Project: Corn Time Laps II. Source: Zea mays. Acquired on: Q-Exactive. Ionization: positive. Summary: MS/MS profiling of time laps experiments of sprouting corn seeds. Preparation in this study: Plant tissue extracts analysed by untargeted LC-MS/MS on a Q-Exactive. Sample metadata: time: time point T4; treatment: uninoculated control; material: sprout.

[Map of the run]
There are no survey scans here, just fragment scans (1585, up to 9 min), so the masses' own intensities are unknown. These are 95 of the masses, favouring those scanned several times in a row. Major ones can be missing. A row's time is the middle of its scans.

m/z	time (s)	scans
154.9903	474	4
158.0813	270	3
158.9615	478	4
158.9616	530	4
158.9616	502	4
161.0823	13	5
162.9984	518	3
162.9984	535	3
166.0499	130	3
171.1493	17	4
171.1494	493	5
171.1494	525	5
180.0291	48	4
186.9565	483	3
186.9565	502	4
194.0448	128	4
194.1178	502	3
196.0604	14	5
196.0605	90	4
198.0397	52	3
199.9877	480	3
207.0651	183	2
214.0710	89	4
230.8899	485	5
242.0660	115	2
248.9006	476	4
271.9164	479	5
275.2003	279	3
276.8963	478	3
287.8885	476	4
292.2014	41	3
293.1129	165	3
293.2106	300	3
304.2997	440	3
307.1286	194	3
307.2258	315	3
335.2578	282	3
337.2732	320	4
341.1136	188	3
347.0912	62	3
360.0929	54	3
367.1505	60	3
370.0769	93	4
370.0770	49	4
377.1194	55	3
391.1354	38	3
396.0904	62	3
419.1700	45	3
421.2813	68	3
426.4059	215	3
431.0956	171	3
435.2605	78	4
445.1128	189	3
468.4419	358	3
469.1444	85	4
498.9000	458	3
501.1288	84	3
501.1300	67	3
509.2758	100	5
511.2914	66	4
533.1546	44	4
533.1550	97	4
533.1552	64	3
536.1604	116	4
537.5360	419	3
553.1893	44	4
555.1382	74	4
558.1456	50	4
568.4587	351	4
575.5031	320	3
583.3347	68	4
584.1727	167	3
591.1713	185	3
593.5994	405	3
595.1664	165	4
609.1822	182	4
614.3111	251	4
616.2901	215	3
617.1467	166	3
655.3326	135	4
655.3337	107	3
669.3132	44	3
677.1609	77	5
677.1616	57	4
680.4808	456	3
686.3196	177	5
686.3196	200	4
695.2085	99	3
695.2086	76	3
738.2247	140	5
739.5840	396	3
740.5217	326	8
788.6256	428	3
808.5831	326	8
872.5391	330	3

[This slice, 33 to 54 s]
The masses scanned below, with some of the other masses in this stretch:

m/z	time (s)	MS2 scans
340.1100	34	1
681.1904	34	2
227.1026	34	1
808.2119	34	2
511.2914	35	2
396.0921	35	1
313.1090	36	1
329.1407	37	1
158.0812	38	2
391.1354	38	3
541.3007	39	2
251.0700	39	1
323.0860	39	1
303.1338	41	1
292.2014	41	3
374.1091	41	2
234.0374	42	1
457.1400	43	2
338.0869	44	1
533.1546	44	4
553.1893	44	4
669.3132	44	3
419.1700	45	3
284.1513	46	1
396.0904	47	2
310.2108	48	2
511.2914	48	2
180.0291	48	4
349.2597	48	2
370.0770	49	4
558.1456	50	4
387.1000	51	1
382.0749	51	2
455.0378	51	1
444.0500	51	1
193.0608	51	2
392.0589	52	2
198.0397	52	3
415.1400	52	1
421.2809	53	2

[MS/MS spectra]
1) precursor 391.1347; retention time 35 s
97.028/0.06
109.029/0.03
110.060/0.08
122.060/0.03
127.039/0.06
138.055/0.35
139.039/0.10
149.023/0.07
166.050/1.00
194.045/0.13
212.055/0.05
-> [M+NH4]+ of C15H19NO10; a weak lead is DIMBOA + O-Hex, COc1ccc2c(c1)OC(OC1OC(CO)C(O)C(O)C1O)C(=O)N2O or something close to it.
Fragment ions:
97.028 = C5H5O2+
110.060 = C6H8NO+
127.039 = C6H7O3+
138.055 = C7H8NO2+
139.039 = C7H7O3+
149.023 = C8H5O3+
166.050 = C8H8NO3+
194.045 = C9H8NO4+ loss of C6H15NO6
212.055 = C9H10NO5+ loss of C6H13NO5

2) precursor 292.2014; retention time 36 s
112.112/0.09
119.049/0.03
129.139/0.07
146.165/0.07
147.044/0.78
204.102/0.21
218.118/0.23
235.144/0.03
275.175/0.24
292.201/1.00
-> The ion is C16H26N3O2+. Class: Benzene and substituted derivatives.
Fragment ions:
112.112 = C7H14N+ loss of C9H12N2O2
129.139 = C7H17N2+ loss of C9H9NO2
146.165 = C7H20N3+ loss of C9H6O2
147.044 = C9H7O2+ loss of C7H19N3
204.102 = C12H14NO2+ loss of C4H12N2
218.118 = C13H16NO2+ loss of C3H10N2
275.175 = C16H23N2O2+ loss of NH3
292.201 = C16H26N3O2+ precursor

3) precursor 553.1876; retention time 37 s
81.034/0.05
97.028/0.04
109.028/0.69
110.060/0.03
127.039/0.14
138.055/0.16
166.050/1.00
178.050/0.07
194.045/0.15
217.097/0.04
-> Best ion formula, uncertain: C21H33N2O15+.
Fragment ions:
81.034 = C5H5O+
109.028 = C6H5O2+
127.039 = C6H7O3+
138.055 = C7H8NO2+
166.050 = C8H8NO3+
178.050 = C9H8NO3+
194.045 = C9H8NO4+
217.097 = C12H13N2O2+

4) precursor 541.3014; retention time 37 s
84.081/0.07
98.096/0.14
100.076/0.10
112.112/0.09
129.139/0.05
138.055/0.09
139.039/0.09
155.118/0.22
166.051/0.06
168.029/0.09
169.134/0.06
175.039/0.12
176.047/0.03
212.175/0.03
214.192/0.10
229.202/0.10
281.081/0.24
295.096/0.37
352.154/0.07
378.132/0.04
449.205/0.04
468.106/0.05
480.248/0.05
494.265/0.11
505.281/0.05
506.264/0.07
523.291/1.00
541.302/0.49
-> Likely formula C29H40N4O6 ([M+H]+, ion C29H41N4O6+).
Fragment ions:
84.081 = C5H10N+
98.096 = C6H12N+
100.076 = C5H10NO+
112.112 = C7H14N+
129.139 = C7H17N2+
138.055 = C7H8NO2+
139.039 = C7H7O3+
155.118 = C8H15N2O+
166.051 = C8H8NO3+
168.029 = C7H6NO4+
169.134 = C9H17N2O+
175.039 = C10H7O3+
214.192 = C11H24N3O+
229.202 = C11H25N4O+
281.081 = C17H13O4+
295.096 = C18H15O4+
352.154 = C21H22NO4+ loss of C8H19N3O2
480.248 = C27H34N3O5+ loss of C2H7NO
494.265 = C28H36N3O5+ loss of CH5NO
505.281 = C29H37N4O4+ loss of 2 H2O
506.264 = C29H36N3O5+ loss of H2O + NH3
523.291 = C29H39N4O5+ loss of H2O
541.302 = C29H41N4O6+ precursor

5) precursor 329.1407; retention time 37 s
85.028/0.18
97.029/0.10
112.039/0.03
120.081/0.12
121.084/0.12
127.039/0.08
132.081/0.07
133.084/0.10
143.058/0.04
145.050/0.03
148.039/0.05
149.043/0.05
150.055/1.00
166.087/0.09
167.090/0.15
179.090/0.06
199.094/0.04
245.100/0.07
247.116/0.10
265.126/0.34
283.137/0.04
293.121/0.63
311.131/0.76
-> Precursor loses H2O to 311.131, 2 H2O to 293.121. Low-mass fragments fit 132.081 C9H10N+, 127.039 C6H7O3+, 120.081 C8H10N+, 97.029 C5H5O2+, 85.028 C4H5O2+. No formula scored well. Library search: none.

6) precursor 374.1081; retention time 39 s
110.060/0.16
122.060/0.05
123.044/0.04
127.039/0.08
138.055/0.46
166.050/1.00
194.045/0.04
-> Appears at about the same time as scan 1, and together they fit one molecule, C15H19NO10, as [M+NH4]+ there and [M+H]+ here. So this ion is probably C15H20NO10+.
Fragment ions:
110.060 = C6H8NO+
122.060 = C7H8NO+
127.039 = C6H7O3+
138.055 = C7H8NO2+
166.050 = C8H8NO3+
194.045 = C9H8NO4+ loss of C6H12O6

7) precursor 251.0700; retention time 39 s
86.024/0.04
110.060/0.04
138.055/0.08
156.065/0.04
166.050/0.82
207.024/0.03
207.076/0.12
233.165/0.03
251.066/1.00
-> Low-mass fragments fit 86.024 C3H4NO2+. Candidate ion formulas, none certain: C8H15N2O5S+ 0.35. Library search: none.

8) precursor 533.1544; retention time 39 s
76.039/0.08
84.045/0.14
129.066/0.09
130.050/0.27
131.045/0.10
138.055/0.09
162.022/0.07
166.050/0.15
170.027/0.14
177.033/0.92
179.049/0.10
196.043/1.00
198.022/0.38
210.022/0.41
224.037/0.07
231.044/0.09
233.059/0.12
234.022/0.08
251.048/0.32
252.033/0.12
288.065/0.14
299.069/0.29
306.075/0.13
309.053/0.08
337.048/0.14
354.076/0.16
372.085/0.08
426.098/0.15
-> Likely formula C20H28N4O11S ([M+H]+, ion C20H29N4O11S+). Class: Carboxylic acids and derivatives.
Fragment ions:
76.039 = C2H6NO2+
84.045 = C4H6NO+
129.066 = C5H9N2O2+
130.050 = C5H8NO3+
131.045 = C4H7N2O3+
138.055 = C7H8NO2+
162.022 = C5H8NO3S+
166.050 = C8H8NO3+
170.027 = C7H8NO2S+
196.043 = C9H10NO2S+
198.022 = C8H8NO3S+
210.022 = C9H8NO3S+
234.022 = C11H8NO3S+
252.033 = C11H10NO4S+
299.069 = C12H15N2O5S+
309.053 = C13H13N2O5S+
337.048 = C14H13N2O6S+ loss of C6H16N2O5
354.076 = C14H16N3O6S+ loss of C6H13NO5
372.085 = C14H18N3O7S+ loss of C6H11NO4

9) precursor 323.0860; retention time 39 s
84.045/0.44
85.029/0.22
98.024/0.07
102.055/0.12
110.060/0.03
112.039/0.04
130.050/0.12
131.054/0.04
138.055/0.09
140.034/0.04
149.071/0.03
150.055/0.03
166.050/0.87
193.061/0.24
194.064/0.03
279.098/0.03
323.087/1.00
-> Low-mass fragments fit 130.050 C5H8NO3+, 102.055 C4H8NO2+, 98.024 C4H4NO2+, 85.029 C4H5O2+, 84.045 C4H6NO+. Often a marker: 84.045 (glutamate or glutamine fragment); isomers are possible. Candidate ion formulas, none certain: C14H15N2O7+ 0.12. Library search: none.

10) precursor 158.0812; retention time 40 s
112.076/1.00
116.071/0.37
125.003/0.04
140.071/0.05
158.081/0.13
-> [M+H]+ of C7H11NO3: N-acetylproline, CC(=O)N1CCCC1C(=O)O.
Ranked candidates for C7H11NO3 [M+H]+:
N-acetylproline, CC(=O)N1CCCC1C(=O)O, p=92%
not listed, p=8%
Fragment ions:
112.076 = C6H10NO+ loss of CH2O2
116.071 = C5H10NO2+ loss of C2H2O
140.071 = C7H10NO2+ loss of H2O
158.081 = C7H12NO3+ precursor

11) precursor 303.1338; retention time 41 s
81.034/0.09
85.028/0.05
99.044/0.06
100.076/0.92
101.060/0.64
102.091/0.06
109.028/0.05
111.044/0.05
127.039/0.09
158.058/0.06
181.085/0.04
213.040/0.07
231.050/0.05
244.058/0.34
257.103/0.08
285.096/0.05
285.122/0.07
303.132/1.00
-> Low-mass fragments fit 111.044 C6H7O2+, 109.028 C6H5O2+, 102.091 C5H12NO+, 101.060 C5H9O2+, 100.076 C5H10NO+, 99.044 C5H7O2+, 85.028 C4H5O2+, 81.034 C5H5O+. No formula scored well. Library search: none.

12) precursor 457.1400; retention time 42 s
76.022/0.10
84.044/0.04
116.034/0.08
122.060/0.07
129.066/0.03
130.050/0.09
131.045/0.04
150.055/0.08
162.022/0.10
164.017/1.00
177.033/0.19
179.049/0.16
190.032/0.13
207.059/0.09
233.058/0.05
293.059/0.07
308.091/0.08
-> Best ion formula, uncertain: C18H25N4O8S+.
Ranked candidates for C18H24N4O8S [M+H]+:
NC(CCC(=O)NC(CSC(Cc1ccc(O)cc1)=NO)C(=O)NCC(=O)O)C(=O)O, p=5%
NC(CCC(=O)NC(CSC(O)CC(=O)c1cccnc1)C(=O)NCC(=O)O)C(=O)O (in silico), p=5%
not listed, p=90%
Fragment ions:
76.022 = C2H6NS+
84.044 = C4H6NO+
116.034 = C4H6NO3+
122.060 = C7H8NO+
130.050 = C5H8NO3+
150.055 = C8H8NO2+
162.022 = C5H8NO3S+
164.017 = C8H6NOS+
190.032 = C10H8NOS+
207.059 = C10H11N2OS+
293.059 = C13H13N2O4S+ loss of C5H12N2O4
308.091 = C10H18N3O6S+ loss of C8H7NO2

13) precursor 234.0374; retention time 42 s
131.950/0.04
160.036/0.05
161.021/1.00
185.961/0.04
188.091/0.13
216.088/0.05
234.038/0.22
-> [M+Na]+ of C9H9NO5; best candidate, uncertain: DIMBOA, COc1ccc2c(c1)OC(O)C(=O)N2O. Another ion of the same compound would help confirm this.
Fragment ions:
160.036 = C7H7NNaO2+ loss of C2H2O3
161.021 = C7H6NaO3+ loss of C2H3NO2
234.038 = C9H9NNaO5+ precursor

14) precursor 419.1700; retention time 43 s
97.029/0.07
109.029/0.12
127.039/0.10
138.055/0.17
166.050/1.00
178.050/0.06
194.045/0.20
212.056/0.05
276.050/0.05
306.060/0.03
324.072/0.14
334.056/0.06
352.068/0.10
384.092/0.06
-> Low-mass fragments fit 138.055 C7H8NO2+, 109.029 C6H5O2+, 97.029 C5H5O2+. No formula scored well. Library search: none.

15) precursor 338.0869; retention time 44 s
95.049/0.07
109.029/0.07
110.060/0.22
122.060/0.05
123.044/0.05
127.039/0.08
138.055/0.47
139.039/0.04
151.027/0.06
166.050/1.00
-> The ion is best explained as C15H16NO8+.
Fragment ions:
95.049 = C6H7O+
109.029 = C6H5O2+
123.044 = C7H7O2+
127.039 = C6H7O3+
139.039 = C7H7O3+ loss of C8H9NO5
166.050 = C8H8NO3+ loss of C7H8O5

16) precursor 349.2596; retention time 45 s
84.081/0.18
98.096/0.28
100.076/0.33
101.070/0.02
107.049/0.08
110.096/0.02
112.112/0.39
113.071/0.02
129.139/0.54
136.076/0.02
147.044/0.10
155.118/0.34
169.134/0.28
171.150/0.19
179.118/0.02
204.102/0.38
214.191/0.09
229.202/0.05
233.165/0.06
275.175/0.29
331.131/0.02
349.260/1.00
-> Best ion formula, uncertain: C19H33N4O2+.
Ranked candidates for C19H32N4O2 [M+H]+:
8-(4-hydroxyphenyl)-1,5,9,13-tetrazacycloheptadecan-6-one, OC1=NCCCNCCCCNCCCNC(c2ccc(O)cc2)C1 (in silico), p=9%
8-(3-hydroxyphenyl)-1,5,9,13-tetrazacycloheptadecan-6-one, O=C1CC(c2cccc(O)c2)NCCCNCCCCNCCCN1, p=4%
NCCCNCCCCNCCCNC(=O)C=Cc1ccc(O)cc1 (in silico), p=3%
not listed, p=84%
Fragment ions:
84.081 = C5H10N+
98.096 = C6H12N+
100.076 = C5H10NO+
107.049 = C7H7O+
112.112 = C7H14N+
129.139 = C7H17N2+
147.044 = C9H7O2+
155.118 = C8H15N2O+ loss of C11H18N2O
169.134 = C9H17N2O+ loss of C10H16N2O
171.150 = C9H19N2O+ loss of C10H14N2O
179.118 = C10H15N2O+ loss of C9H18N2O
204.102 = C12H14NO2+ loss of C7H19N3
214.191 = C11H24N3O+ loss of C8H9NO
229.202 = C11H25N4O+ loss of C8H8O
233.165 = C14H21N2O+ loss of C5H12N2O
275.175 = C16H23N2O2+ loss of C3H10N2
349.260 = C19H33N4O2+ precursor

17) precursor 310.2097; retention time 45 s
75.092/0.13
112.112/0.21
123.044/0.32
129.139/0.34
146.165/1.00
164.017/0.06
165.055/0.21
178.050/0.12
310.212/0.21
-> Low-mass fragments fit 146.165 C7H20N3+, 129.139 C7H17N2+, 112.112 C7H14N+, 75.092 C3H11N2+. No formula scored well. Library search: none.

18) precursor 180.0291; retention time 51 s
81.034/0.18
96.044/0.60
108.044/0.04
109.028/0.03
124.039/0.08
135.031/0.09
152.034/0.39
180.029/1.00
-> The ion is C8H6NO4+.
Ranked candidates for C8H5NO4 [M+H]+:
7-hydroxy-4H-1,4-benzoxazine-2,3-dione, O=c1[nH]c2ccc(O)cc2oc1=O, p=28%
not listed, p=72%
Fragment ions:
81.034 = C5H5O+ loss of C3HNO3
96.044 = C5H6NO+ loss of C3O3
108.044 = C6H6NO+ loss of C2O3
109.028 = C6H5O2+ loss of C2HNO2
124.039 = C6H6NO2+ loss of C2O2
135.031 = C7H5NO2+•
152.034 = C7H6NO3+ loss of CO
180.029 = C8H6NO4+ precursor

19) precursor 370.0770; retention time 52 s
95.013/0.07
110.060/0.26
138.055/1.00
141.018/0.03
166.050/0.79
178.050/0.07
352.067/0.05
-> The ion is C15H16NO10+.
Fragment ions:
95.013 = C5H3O2+
110.060 = C6H8NO+
138.055 = C7H8NO2+
166.050 = C8H8NO3+
178.050 = C9H8NO3+ loss of C6H8O7
352.067 = C15H14NO9+ loss of H2O

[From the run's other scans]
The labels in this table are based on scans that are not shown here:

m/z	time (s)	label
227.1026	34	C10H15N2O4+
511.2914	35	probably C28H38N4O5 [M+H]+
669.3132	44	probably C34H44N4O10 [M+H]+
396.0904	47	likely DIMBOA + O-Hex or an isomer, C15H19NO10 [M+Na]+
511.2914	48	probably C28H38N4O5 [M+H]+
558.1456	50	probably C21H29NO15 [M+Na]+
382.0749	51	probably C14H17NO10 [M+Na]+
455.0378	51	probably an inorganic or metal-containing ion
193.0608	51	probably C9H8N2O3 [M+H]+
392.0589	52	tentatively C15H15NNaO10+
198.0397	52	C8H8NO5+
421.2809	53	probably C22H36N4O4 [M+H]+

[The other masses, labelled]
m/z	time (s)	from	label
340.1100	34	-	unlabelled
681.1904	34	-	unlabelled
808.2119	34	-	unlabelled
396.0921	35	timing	probably [M+Na]+ of the molecule that gives 391.1354 (tentatively DIMBOA + O-Hex or an isomer)
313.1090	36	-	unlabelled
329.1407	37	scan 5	unlabelled
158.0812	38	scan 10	N-acetylproline, C7H11NO3 [M+H]+
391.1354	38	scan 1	tentatively DIMBOA + O-Hex or an isomer, C15H19NO10 [M+NH4]+
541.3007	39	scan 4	probably C29H40N4O6 [M+H]+
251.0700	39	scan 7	unlabelled
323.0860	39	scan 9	unlabelled
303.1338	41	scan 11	unlabelled
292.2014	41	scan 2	C16H26N3O2+
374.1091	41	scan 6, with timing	probably [M+H]+ of the molecule that gives 391.1354 (tentatively DIMBOA + O-Hex or an isomer)
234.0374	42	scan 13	tentatively DIMBOA, C9H9NO5 [M+Na]+
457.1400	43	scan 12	tentatively C18H25N4O8S+
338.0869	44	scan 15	C15H16NO8+
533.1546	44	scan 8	probably C20H28N4O11S [M+H]+
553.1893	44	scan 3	tentatively C21H33N2O15+
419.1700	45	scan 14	unlabelled
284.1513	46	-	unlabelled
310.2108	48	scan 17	unlabelled
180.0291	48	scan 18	C8H6NO4+
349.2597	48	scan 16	tentatively C19H33N4O2+
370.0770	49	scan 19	C15H16NO10+
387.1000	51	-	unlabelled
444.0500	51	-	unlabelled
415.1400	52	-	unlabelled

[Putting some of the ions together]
- At 38 s, 3 masses probably come from one molecule, tentatively DIMBOA + O-Hex or an isomer (C15H19NO10): 391.1354 [M+NH4]+, 374.1091 [M+H]+ and 396.0921 [M+Na]+.